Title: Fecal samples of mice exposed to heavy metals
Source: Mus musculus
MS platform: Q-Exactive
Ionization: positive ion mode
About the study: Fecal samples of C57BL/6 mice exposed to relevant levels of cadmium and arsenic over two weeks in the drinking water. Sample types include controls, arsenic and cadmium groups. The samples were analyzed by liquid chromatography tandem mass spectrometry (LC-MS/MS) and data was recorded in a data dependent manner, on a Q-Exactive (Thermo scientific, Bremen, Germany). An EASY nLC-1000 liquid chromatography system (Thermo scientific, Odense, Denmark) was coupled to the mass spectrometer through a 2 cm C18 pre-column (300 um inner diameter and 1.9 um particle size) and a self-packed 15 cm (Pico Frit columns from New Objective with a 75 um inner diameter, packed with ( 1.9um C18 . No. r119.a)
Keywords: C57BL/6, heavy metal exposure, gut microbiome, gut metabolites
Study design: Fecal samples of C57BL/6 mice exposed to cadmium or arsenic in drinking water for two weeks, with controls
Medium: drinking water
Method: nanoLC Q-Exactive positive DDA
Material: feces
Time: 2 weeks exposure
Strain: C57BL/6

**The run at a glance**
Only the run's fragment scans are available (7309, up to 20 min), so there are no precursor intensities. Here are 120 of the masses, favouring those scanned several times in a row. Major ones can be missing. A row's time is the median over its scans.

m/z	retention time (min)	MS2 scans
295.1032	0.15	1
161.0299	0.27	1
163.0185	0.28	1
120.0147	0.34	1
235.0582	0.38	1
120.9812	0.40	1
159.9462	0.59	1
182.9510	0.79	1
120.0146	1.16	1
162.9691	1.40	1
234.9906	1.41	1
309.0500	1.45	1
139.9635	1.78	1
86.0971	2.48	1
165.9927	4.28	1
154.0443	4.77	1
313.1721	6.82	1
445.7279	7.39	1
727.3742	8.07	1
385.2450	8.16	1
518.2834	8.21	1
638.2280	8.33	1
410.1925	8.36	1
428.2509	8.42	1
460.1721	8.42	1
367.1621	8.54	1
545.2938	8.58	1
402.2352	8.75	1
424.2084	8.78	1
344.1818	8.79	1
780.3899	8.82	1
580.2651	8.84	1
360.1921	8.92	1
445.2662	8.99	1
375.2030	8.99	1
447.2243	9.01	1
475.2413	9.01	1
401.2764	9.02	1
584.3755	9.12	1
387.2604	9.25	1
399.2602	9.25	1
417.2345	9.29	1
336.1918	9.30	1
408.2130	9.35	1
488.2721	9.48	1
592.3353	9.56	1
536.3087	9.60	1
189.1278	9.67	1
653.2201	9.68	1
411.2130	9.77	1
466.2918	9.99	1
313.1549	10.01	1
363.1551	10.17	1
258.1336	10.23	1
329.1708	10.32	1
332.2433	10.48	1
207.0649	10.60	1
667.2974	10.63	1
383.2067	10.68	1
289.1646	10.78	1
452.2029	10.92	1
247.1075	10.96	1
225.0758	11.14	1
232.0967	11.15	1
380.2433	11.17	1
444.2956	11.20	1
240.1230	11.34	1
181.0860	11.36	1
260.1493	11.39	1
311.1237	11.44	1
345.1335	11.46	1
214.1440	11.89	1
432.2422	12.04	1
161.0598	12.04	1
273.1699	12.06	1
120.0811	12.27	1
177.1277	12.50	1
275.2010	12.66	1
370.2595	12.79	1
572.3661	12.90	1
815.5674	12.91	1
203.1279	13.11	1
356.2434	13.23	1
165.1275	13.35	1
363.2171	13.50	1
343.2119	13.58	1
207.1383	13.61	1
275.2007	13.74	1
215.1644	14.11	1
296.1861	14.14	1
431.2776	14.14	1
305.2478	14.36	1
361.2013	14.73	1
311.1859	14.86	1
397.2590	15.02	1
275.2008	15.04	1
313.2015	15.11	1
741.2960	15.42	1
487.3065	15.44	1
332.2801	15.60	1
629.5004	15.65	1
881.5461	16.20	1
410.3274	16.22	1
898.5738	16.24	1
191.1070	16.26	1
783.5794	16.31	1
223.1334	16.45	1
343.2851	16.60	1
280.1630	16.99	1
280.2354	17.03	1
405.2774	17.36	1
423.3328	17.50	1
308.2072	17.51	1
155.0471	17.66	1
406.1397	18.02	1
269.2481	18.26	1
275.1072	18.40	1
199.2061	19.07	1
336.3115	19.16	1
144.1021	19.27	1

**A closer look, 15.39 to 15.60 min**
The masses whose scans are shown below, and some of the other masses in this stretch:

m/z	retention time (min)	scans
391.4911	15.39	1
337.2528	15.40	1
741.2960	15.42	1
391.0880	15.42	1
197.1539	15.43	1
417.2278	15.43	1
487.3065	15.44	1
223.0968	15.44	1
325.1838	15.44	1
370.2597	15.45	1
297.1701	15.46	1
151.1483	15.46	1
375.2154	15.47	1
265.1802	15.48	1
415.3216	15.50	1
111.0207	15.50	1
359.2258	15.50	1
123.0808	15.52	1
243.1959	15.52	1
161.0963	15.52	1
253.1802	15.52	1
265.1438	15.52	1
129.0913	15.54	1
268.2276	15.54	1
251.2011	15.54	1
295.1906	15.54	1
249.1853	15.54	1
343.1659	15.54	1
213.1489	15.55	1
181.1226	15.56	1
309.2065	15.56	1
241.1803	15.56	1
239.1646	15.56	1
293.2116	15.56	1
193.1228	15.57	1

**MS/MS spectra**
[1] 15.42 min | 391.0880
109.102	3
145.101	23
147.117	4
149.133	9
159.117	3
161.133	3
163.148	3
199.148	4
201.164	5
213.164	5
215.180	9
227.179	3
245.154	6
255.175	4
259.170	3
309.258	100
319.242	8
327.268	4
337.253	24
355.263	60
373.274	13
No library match. Formula: undetermined. Low-mass fragments fit 149.133 C11H17+, 145.101 C11H13+.

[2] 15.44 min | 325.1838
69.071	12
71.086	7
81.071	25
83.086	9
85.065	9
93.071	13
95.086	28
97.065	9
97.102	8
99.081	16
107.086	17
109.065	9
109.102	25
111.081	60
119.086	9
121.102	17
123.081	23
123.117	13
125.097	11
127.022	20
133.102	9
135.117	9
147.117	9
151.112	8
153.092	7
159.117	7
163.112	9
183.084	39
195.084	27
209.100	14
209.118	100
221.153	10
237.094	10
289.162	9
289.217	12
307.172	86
Best ion formula, uncertain: C18H29O3S+. Confidence 0.59.
Peak assignments: 69.071: C5H9+; 71.086: C5H11+; 81.071: C6H9+; 83.086: C6H11+; 85.065: C5H9O+; 93.071: C7H9+; 95.086: C7H11+; 97.065: C6H9O+; 97.102: C7H13+; 99.081: C6H11O+; 107.086: C8H11+; 109.065: C7H9O+; 109.102: C8H13+; 111.081: C7H11O+; 119.086: C9H11+; 121.102: C9H13+; 123.081: C8H11O+; 123.117: C9H15+; 125.097: C8H13O+; 127.022: C6H7OS+ (C12H22O2 lost); 133.102: C10H13+ (C8H16O3S lost); 135.117: C10H15+ (C8H14O3S lost); 147.117: C11H15+ (C7H14O3S lost); 151.112: C10H15O+ (C8H14O2S lost); 153.092: C9H13O2+ (C9H16OS lost); 159.117: C12H15+ (C6H14O3S lost); 163.112: C11H15O+ (C7H14O2S lost); 183.084: C10H15OS+ (C8H14O2 lost); 195.084: C11H15OS+ (C7H14O2 lost); 209.100: C12H17OS+ (C6H12O2 lost); 209.118: C12H17O3+ (C6H12S lost); 237.094: C13H17O2S+ (C5H12O lost); 289.162: C18H25OS+ (2 H2O lost)

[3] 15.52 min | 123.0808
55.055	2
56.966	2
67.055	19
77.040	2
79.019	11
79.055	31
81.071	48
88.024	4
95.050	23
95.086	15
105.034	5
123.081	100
Ion C8H11O+, likely [M+H]+ of C8H10O; structure open. Confidence 0.99.
Peak assignments: 55.055: C4H7+ (C4H4O lost); 67.055: C5H7+ (C3H4O lost); 79.019: C5H3O+ (C3H8 lost); 79.055: C6H7+ (C2H4O lost); 81.071: C6H9+ (C2H2O lost); 95.050: C6H7O+ (C2H4 lost); 95.086: C7H11+ (CO lost); 123.081: C8H11O+ precursor
Ranked candidates for C8H10O [M+H]+: 4-Ethylphenol, CCc1ccc(O)cc1 0.07; 1-Phenylethanol, CC(O)c1ccccc1 0.07; 2-Ethylphenol, CCc1ccccc1O 0.04; 2-Methylbenzyl alcohol, Cc1ccccc1CO 0.03; other 0.79

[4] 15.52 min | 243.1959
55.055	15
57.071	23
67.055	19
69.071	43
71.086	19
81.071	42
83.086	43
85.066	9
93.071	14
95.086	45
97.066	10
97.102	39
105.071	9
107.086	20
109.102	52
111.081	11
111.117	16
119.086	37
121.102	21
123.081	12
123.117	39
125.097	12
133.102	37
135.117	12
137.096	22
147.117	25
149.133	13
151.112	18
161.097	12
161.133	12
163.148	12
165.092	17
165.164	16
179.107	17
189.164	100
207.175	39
The ion is C14H27O3+. Confidence 1.00.
Peak assignments: 55.055: C4H7+ (C10H20O3 lost); 57.071: C4H9+ (C10H18O3 lost); 67.055: C5H7+ (C9H20O3 lost); 69.071: C5H9+ (C9H18O3 lost); 71.086: C5H11+ (C9H16O3 lost); 81.071: C6H9+ (C8H18O3 lost); 83.086: C6H11+ (C8H16O3 lost); 85.066: C5H9O+ (C9H18O2 lost); 93.071: C7H9+; 95.086: C7H11+ (C7H16O3 lost); 97.066: C6H9O+ (C8H18O2 lost); 97.102: C7H13+ (C7H14O3 lost); 105.071: C8H9+; 107.086: C8H11+; 109.102: C8H13+ (C6H14O3 lost); 111.081: C7H11O+ (C7H16O2 lost); 111.117: C8H15+ (C6H12O3 lost); 119.086: C9H11+; 121.102: C9H13+; 123.081: C8H11O+; 123.117: C9H15+ (C5H12O3 lost); 125.097: C8H13O+ (C6H14O2 lost); 133.102: C10H13+; 147.117: C11H15+; 149.133: C11H17+; 161.133: C12H17+; 163.148: C12H19+; 165.164: C12H21+ (C2H6O3 lost); 189.164: C14H21+ (3 H2O lost); 207.175: C14H23O+ (2 H2O lost)

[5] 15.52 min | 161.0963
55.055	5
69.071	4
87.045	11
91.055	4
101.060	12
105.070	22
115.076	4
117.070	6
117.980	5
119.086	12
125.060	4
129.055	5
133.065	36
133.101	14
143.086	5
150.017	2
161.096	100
The ion is C11H13O+. Confidence 0.99.
Peak assignments: 55.055: C4H7+ (C7H6O lost); 69.071: C5H9+ (C6H4O lost); 91.055: C7H7+ (C4H6O lost); 105.070: C8H9+ (C3H4O lost); 117.070: C9H9+ (C2H4O lost); 119.086: C9H11+ (C2H2O lost); 133.065: C9H9O+ (C2H4 lost); 133.101: C10H13+ (CO lost); 143.086: C11H11+ (H2O lost); 161.096: C11H13O+ precursor

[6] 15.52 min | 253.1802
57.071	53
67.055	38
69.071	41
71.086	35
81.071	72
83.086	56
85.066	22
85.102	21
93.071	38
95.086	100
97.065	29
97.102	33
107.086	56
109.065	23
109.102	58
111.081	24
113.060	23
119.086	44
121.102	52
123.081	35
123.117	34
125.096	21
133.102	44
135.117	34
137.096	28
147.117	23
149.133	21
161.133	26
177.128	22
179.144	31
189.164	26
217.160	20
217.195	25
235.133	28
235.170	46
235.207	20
The ion is C15H25O3+. Confidence 0.99.
Peak assignments: 57.071: C4H9+ (C11H16O3 lost); 67.055: C5H7+ (C10H18O3 lost); 69.071: C5H9+ (C10H16O3 lost); 71.086: C5H11+ (C10H14O3 lost); 81.071: C6H9+ (C9H16O3 lost); 83.086: C6H11+ (C9H14O3 lost); 85.066: C5H9O+ (C10H16O2 lost); 85.102: C6H13+ (C9H12O3 lost); 93.071: C7H9+ (C8H16O3 lost); 95.086: C7H11+ (C8H14O3 lost); 97.065: C6H9O+ (C9H16O2 lost); 97.102: C7H13+ (C8H12O3 lost); 107.086: C8H11+ (C7H14O3 lost); 109.065: C7H9O+ (C8H16O2 lost); 109.102: C8H13+ (C7H12O3 lost); 111.081: C7H11O+ (C8H14O2 lost); 113.060: C6H9O2+ (C9H16O lost); 119.086: C9H11+ (C6H14O3 lost); 121.102: C9H13+ (C6H12O3 lost); 123.081: C8H11O+ (C7H14O2 lost); 123.117: C9H15+ (C6H10O3 lost); 125.096: C8H13O+ (C7H12O2 lost); 133.102: C10H13+ (C5H12O3 lost); 135.117: C10H15+ (C5H10O3 lost); 137.096: C9H13O+ (C6H12O2 lost); 147.117: C11H15+ (C4H10O3 lost); 149.133: C11H17+ (C4H8O3 lost); 161.133: C12H17+ (C3H8O3 lost); 177.128: C12H17O+ (C3H8O2 lost); 179.144: C12H19O+ (C3H6O2 lost); 189.164: C14H21+ (CH2O2 + H2O lost); 217.160: C15H21O+ (2 H2O lost); 235.170: C15H23O2+ (H2O lost)

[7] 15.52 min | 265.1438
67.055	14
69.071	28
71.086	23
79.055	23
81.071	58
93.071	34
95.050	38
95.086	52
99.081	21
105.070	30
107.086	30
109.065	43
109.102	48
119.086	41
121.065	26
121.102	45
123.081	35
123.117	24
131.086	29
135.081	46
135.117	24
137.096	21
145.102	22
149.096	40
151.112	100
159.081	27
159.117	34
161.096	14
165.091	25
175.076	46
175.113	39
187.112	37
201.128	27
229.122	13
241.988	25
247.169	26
The ion is C15H21O4+. Confidence 1.00. Class: Prenol lipids.
Peak assignments: 67.055: C5H7+ (C10H14O4 lost); 69.071: C5H9+ (C10H12O4 lost); 71.086: C5H11+ (C10H10O4 lost); 79.055: C6H7+ (C9H14O4 lost); 81.071: C6H9+ (C9H12O4 lost); 93.071: C7H9+ (C8H12O4 lost); 95.050: C6H7O+ (C9H14O3 lost); 95.086: C7H11+ (C8H10O4 lost); 99.081: C6H11O+ (C9H10O3 lost); 105.070: C8H9+ (C7H12O4 lost); 107.086: C8H11+ (C7H10O4 lost); 109.065: C7H9O+ (C8H12O3 lost); 109.102: C8H13+ (C7H8O4 lost); 119.086: C9H11+ (C6H10O4 lost); 121.065: C8H9O+ (C7H12O3 lost); 121.102: C9H13+ (C6H8O4 lost); 123.081: C8H11O+ (C7H10O3 lost); 123.117: C9H15+ (C6H6O4 lost); 131.086: C10H11+ (C5H10O4 lost); 135.081: C9H11O+ (C6H10O3 lost); 135.117: C10H15+ (C5H6O4 lost); 137.096: C9H13O+ (C6H8O3 lost); 145.102: C11H13+ (C4H8O4 lost); 149.096: C10H13O+ (C5H8O3 lost); 151.112: C10H15O+ (C5H6O3 lost); 159.081: C11H11O+ (C4H10O3 lost); 159.117: C12H15+ (C3H6O4 lost); 161.096: C11H13O+ (C4H8O3 lost); 165.091: C10H13O2+ (C5H8O2 lost); 175.076: C11H11O2+ (C4H10O2 lost); 175.113: C12H15O+ (C3H6O3 lost); 187.112: C13H15O+ (C2H6O3 lost); 201.128: C14H17O+ (CH2O2 + H2O lost); 229.122: C15H17O2+ (2 H2O lost)

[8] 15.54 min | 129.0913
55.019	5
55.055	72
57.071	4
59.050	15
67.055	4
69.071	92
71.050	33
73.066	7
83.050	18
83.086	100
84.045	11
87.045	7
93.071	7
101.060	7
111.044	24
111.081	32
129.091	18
Ion C7H13O2+, likely [M+H]+ of C7H12O2; structure open. Confidence 0.90.
Peak assignments: 55.019: C3H3O+ (C4H10O lost); 55.055: C4H7+ (C3H6O2 lost); 59.050: C3H7O+ (C4H6O lost); 69.071: C5H9+ (C2H4O2 lost); 71.050: C4H7O+ (C3H6O lost); 73.066: C4H9O+ (C3H4O lost); 83.050: C5H7O+ (C2H6O lost); 83.086: C6H11+ (CH2O2 lost); 87.045: C4H7O2+ (C3H6 lost); 93.071: C7H9+ (2 H2O lost); 101.060: C5H9O2+ (C2H4 lost); 111.081: C7H11O+ (H2O lost); 129.091: C7H13O2+ precursor

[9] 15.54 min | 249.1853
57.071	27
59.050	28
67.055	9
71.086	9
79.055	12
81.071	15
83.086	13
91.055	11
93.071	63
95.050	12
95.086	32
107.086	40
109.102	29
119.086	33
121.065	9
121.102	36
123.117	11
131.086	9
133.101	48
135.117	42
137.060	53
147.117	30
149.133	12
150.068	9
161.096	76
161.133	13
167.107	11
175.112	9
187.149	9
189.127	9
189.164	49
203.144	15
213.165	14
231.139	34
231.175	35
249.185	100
The ion is C16H25O2+. Confidence 1.00.
Peak assignments: 57.071: C4H9+ (C12H16O2 lost); 59.050: C3H7O+ (C13H18O lost); 67.055: C5H7+ (C11H18O2 lost); 71.086: C5H11+ (C11H14O2 lost); 79.055: C6H7+ (C10H18O2 lost); 81.071: C6H9+ (C10H16O2 lost); 83.086: C6H11+ (C10H14O2 lost); 91.055: C7H7+ (C9H18O2 lost); 93.071: C7H9+ (C9H16O2 lost); 95.050: C6H7O+ (C10H18O lost); 95.086: C7H11+ (C9H14O2 lost); 107.086: C8H11+ (C8H14O2 lost); 109.102: C8H13+ (C8H12O2 lost); 119.086: C9H11+ (C7H14O2 lost); 121.065: C8H9O+ (C8H16O lost); 121.102: C9H13+ (C7H12O2 lost); 123.117: C9H15+ (C7H10O2 lost); 131.086: C10H11+ (C6H14O2 lost); 133.101: C10H13+ (C6H12O2 lost); 135.117: C10H15+ (C6H10O2 lost); 137.060: C8H9O2+ (C8H16 lost); 147.117: C11H15+ (C5H10O2 lost); 149.133: C11H17+ (C5H8O2 lost); 150.068: C9H10O2+•; 161.096: C11H13O+ (C5H12O lost); 161.133: C12H17+ (C4H8O2 lost); 167.107: C10H15O2+ (C6H10 lost); 175.112: C12H15O+ (C4H10O lost); 187.149: C14H19+ (C2H6O2 lost); 189.164: C14H21+ (C2H4O2 lost); 203.144: C14H19O+ (C2H6O lost); 213.165: C16H21+ (2 H2O lost); 231.175: C16H23O+ (H2O lost); 249.185: C16H25O2+ precursor

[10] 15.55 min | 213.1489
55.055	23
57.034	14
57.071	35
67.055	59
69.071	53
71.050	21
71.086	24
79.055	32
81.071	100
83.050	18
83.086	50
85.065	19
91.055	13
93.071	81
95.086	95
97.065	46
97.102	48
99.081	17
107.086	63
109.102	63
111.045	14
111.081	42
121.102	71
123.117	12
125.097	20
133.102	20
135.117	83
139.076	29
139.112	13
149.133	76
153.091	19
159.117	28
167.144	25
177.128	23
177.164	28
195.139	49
The ion is C12H21O3+. Confidence 1.00.
Peak assignments: 55.055: C4H7+ (C8H14O3 lost); 57.034: C3H5O+ (C9H16O2 lost); 57.071: C4H9+ (C8H12O3 lost); 67.055: C5H7+ (C7H14O3 lost); 69.071: C5H9+ (C7H12O3 lost); 71.050: C4H7O+ (C8H14O2 lost); 71.086: C5H11+ (C7H10O3 lost); 79.055: C6H7+ (C6H14O3 lost); 81.071: C6H9+ (C6H12O3 lost); 83.050: C5H7O+ (C7H14O2 lost); 83.086: C6H11+ (C6H10O3 lost); 85.065: C5H9O+ (C7H12O2 lost); 91.055: C7H7+; 93.071: C7H9+ (C5H12O3 lost); 95.086: C7H11+ (C5H10O3 lost); 97.065: C6H9O+ (C6H12O2 lost); 97.102: C7H13+ (C5H8O3 lost); 99.081: C6H11O+ (C6H10O2 lost); 107.086: C8H11+ (C4H10O3 lost); 109.102: C8H13+ (C4H8O3 lost); 111.045: C6H7O2+ (C6H14O lost); 111.081: C7H11O+ (C5H10O2 lost); 121.102: C9H13+ (C3H8O3 lost); 123.117: C9H15+ (C3H6O3 lost); 125.097: C8H13O+ (C4H8O2 lost); 133.102: C10H13+; 135.117: C10H15+ (C2H6O3 lost); 139.076: C8H11O2+ (C4H10O lost); 139.112: C9H15O+ (C3H6O2 lost); 149.133: C11H17+ (CH2O2 + H2O lost); 153.091: C9H13O2+ (C3H8O lost); 159.117: C12H15+ (3 H2O lost); 167.144: C11H19O+ (CH2O2 lost); 177.128: C12H17O+ (2 H2O lost); 195.139: C12H19O2+ (H2O lost)

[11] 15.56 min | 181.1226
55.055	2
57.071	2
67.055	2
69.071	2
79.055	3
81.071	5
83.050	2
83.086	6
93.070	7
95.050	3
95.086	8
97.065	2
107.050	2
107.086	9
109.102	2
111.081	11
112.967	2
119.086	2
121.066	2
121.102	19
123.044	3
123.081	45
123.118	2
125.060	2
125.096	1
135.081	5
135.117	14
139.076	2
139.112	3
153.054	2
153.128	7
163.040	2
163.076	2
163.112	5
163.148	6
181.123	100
The ion is C11H17O2+. Confidence 1.00.
Peak assignments: 57.071: C4H9+ (C7H8O2 lost); 67.055: C5H7+ (C6H10O2 lost); 69.071: C5H9+ (C6H8O2 lost); 79.055: C6H7+ (C5H10O2 lost); 81.071: C6H9+ (C5H8O2 lost); 83.050: C5H7O+ (C6H10O lost); 83.086: C6H11+ (C5H6O2 lost); 93.070: C7H9+ (C4H8O2 lost); 95.050: C6H7O+ (C5H10O lost); 95.086: C7H11+ (C4H6O2 lost); 97.065: C6H9O+ (C5H8O lost); 107.050: C7H7O+ (C4H10O lost); 107.086: C8H11+ (C3H6O2 lost); 111.081: C7H11O+ (C4H6O lost); 121.066: C8H9O+ (C3H8O lost); 121.102: C9H13+ (C2H4O2 lost); 123.044: C7H7O2+ (C4H10 lost); 123.081: C8H11O+ (C3H6O lost); 125.060: C7H9O2+ (C4H8 lost); 135.081: C9H11O+ (C2H6O lost); 135.117: C10H15+ (CH2O2 lost); 139.076: C8H11O2+ (C3H6 lost); 139.112: C9H15O+ (C2H2O lost); 153.128: C10H17O+ (CO lost); 163.112: C11H15O+ (H2O lost); 181.123: C11H17O2+ precursor

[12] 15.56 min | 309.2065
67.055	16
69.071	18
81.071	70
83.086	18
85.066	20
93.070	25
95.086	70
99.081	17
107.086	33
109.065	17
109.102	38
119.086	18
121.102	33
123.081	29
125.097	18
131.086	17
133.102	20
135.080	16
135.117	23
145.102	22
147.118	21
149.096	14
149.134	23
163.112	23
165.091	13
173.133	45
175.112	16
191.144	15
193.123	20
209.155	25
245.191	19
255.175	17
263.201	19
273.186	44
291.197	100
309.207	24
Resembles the [M+H-2H2O]+ spectrum of FA 18:2;O3 (m/z 293.2111); the precursor differs by +O. That gives C18H29O4+. Probably an extra oxygen (hydroxylated or oxidized form); the site is not known. Treat the relationship as a lead only.
Peak assignments: 67.055: C5H7+; 69.071: C5H9+; 81.071: C6H9+; 83.086: C6H11+; 85.066: C5H9O+; 93.070: C7H9+; 95.086: C7H11+; 99.081: C6H11O+; 107.086: C8H11+; 109.065: C7H9O+; 109.102: C8H13+; 119.086: C9H11+ (C9H18O4 lost); 121.102: C9H13+ (C9H16O4 lost); 123.081: C8H11O+ (C10H18O3 lost); 125.097: C8H13O+ (C10H16O3 lost); 131.086: C10H11+ (C8H18O4 lost); 133.102: C10H13+ (C8H16O4 lost); 135.080: C9H11O+ (C9H18O3 lost); 135.117: C10H15+ (C8H14O4 lost); 145.102: C11H13+ (C7H16O4 lost); 147.118: C11H15+ (C7H14O4 lost); 149.096: C10H13O+ (C8H16O3 lost); 149.134: C11H17+ (C7H12O4 lost); 163.112: C11H15O+ (C7H14O3 lost); 165.091: C10H13O2+ (C8H16O2 lost); 173.133: C13H17+ (C5H12O4 lost); 175.112: C12H15O+ (C6H14O3 lost); 245.191: C17H25O+ (CH2O2 + H2O lost); 255.175: C18H23O+ (3 H2O lost); 263.201: C17H27O2+ (CH2O2 lost); 273.186: C18H25O2+ (2 H2O lost); 291.197: C18H27O3+ (H2O lost); 309.207: C18H29O4+ precursor

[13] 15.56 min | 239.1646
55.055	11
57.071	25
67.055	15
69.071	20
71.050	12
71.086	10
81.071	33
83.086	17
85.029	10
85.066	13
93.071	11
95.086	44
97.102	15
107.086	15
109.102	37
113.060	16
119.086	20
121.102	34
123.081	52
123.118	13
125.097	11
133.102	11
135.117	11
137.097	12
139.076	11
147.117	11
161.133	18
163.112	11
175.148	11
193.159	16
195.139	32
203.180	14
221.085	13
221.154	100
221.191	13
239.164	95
The ion is C14H23O3+. Confidence 1.00.
Peak assignments: 55.055: C4H7+ (C10H16O3 lost); 57.071: C4H9+ (C10H14O3 lost); 67.055: C5H7+ (C9H16O3 lost); 69.071: C5H9+ (C9H14O3 lost); 71.050: C4H7O+ (C10H16O2 lost); 71.086: C5H11+ (C9H12O3 lost); 81.071: C6H9+ (C8H14O3 lost); 83.086: C6H11+ (C8H12O3 lost); 85.029: C4H5O2+ (C10H18O lost); 85.066: C5H9O+ (C9H14O2 lost); 93.071: C7H9+ (C7H14O3 lost); 95.086: C7H11+ (C7H12O3 lost); 97.102: C7H13+ (C7H10O3 lost); 107.086: C8H11+ (C6H12O3 lost); 109.102: C8H13+ (C6H10O3 lost); 113.060: C6H9O2+ (C8H14O lost); 119.086: C9H11+ (C5H12O3 lost); 121.102: C9H13+ (C5H10O3 lost); 123.081: C8H11O+ (C6H12O2 lost); 123.118: C9H15+ (C5H8O3 lost); 125.097: C8H13O+ (C6H10O2 lost); 133.102: C10H13+ (C4H10O3 lost); 135.117: C10H15+ (C4H8O3 lost); 137.097: C9H13O+ (C5H10O2 lost); 139.076: C8H11O2+ (C6H12O lost); 147.117: C11H15+ (C3H8O3 lost); 161.133: C12H17+ (C2H6O3 lost); 163.112: C11H15O+ (C3H8O2 lost); 175.148: C13H19+ (CH2O2 + H2O lost); 193.159: C13H21O+ (CH2O2 lost); 195.139: C12H19O2+ (C2H4O lost); 221.154: C14H21O2+ (H2O lost); 239.164: C14H23O3+ precursor

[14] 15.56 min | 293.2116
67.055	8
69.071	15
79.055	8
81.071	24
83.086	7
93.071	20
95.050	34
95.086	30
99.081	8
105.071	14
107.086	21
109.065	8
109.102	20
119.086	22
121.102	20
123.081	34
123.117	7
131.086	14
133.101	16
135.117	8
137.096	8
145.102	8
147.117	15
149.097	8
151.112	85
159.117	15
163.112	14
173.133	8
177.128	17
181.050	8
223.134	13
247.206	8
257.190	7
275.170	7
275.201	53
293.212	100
The ion is C18H29O3+. Confidence 1.00.
Peak assignments: 67.055: C5H7+; 69.071: C5H9+; 79.055: C6H7+; 81.071: C6H9+; 83.086: C6H11+; 93.071: C7H9+; 95.050: C6H7O+ (C12H22O2 lost); 95.086: C7H11+ (C11H18O3 lost); 99.081: C6H11O+ (C12H18O2 lost); 105.071: C8H9+ (C10H20O3 lost); 107.086: C8H11+ (C10H18O3 lost); 109.065: C7H9O+ (C11H20O2 lost); 109.102: C8H13+ (C10H16O3 lost); 119.086: C9H11+ (C9H18O3 lost); 121.102: C9H13+ (C9H16O3 lost); 123.081: C8H11O+ (C10H18O2 lost); 123.117: C9H15+ (C9H14O3 lost); 131.086: C10H11+ (C8H18O3 lost); 133.101: C10H13+ (C8H16O3 lost); 135.117: C10H15+ (C8H14O3 lost); 137.096: C9H13O+ (C9H16O2 lost); 145.102: C11H13+ (C7H16O3 lost); 147.117: C11H15+ (C7H14O3 lost); 149.097: C10H13O+ (C8H16O2 lost); 151.112: C10H15O+ (C8H14O2 lost); 159.117: C12H15+ (C6H14O3 lost); 163.112: C11H15O+ (C7H14O2 lost); 173.133: C13H17+ (C5H12O3 lost); 177.128: C12H17O+ (C6H12O2 lost); 223.134: C13H19O3+ (C5H10 lost); 247.206: C17H27O+ (CH2O2 lost); 257.190: C18H25O+ (2 H2O lost); 275.201: C18H27O2+ (H2O lost); 293.212: C18H29O3+ precursor

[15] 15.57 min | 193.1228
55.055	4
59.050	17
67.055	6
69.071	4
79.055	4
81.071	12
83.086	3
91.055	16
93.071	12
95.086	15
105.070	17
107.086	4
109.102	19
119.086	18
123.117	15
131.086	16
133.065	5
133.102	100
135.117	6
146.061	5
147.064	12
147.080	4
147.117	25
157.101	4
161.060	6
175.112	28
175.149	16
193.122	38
The ion is C12H17O2+. Confidence 1.00.
Peak assignments: 55.055: C4H7+ (C8H10O2 lost); 59.050: C3H7O+ (C9H10O lost); 67.055: C5H7+ (C7H10O2 lost); 69.071: C5H9+ (C7H8O2 lost); 81.071: C6H9+ (C6H8O2 lost); 91.055: C7H7+ (C5H10O2 lost); 93.071: C7H9+ (C5H8O2 lost); 95.086: C7H11+ (C5H6O2 lost); 105.070: C8H9+ (C4H8O2 lost); 107.086: C8H11+ (C4H6O2 lost); 109.102: C8H13+ (C4H4O2 lost); 119.086: C9H11+ (C3H6O2 lost); 123.117: C9H15+ (C3H2O2 lost); 131.086: C10H11+ (C2H6O2 lost); 133.065: C9H9O+ (C3H8O lost); 133.102: C10H13+ (C2H4O2 lost); 135.117: C10H15+ (C2H2O2 lost); 147.080: C10H11O+ (C2H6O lost); 147.117: C11H15+ (CH2O2 lost); 157.101: C12H13+ (2 H2O lost); 175.112: C12H15O+ (H2O lost); 193.122: C12H17O2+ precursor

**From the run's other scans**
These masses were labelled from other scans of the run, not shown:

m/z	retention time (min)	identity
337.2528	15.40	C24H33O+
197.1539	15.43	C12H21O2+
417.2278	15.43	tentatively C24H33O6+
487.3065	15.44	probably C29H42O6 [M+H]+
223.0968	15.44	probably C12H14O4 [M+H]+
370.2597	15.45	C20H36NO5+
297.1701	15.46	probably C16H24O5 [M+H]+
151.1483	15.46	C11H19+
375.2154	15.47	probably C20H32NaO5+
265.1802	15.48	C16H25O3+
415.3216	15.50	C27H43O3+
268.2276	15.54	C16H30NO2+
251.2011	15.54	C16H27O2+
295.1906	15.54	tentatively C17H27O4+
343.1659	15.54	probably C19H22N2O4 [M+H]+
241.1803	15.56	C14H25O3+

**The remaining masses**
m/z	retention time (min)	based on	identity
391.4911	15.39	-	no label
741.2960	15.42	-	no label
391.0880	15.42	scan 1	no label
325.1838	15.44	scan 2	tentatively C18H29O3S+
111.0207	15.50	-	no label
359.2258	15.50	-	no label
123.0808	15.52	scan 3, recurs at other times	probably C8H10O [M+H]+ (perhaps background, or a peak's tail)
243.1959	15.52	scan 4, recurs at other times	C14H27O3+ (perhaps background, or a peak's tail)
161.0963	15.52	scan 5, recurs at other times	C11H13O+ (perhaps background, or a peak's tail)
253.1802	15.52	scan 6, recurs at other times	C15H25O3+ (perhaps background, or a peak's tail)
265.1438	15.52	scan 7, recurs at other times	C15H21O4+ (perhaps background, or a peak's tail)
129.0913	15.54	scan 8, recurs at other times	probably C7H12O2 [M+H]+ (perhaps background, or a peak's tail)
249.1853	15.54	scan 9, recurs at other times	C16H25O2+ (perhaps background, or a peak's tail)
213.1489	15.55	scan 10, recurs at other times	C12H21O3+ (perhaps background, or a peak's tail)
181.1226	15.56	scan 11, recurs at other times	C11H17O2+ (perhaps background, or a peak's tail)
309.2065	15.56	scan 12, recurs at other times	C18H29O4+ (perhaps background, or a peak's tail)
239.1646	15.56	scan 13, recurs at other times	C14H23O3+ (perhaps background, or a peak's tail)
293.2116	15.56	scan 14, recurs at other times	C18H29O3+ (perhaps background, or a peak's tail)
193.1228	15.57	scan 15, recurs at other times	C12H17O2+ (perhaps background, or a peak's tail)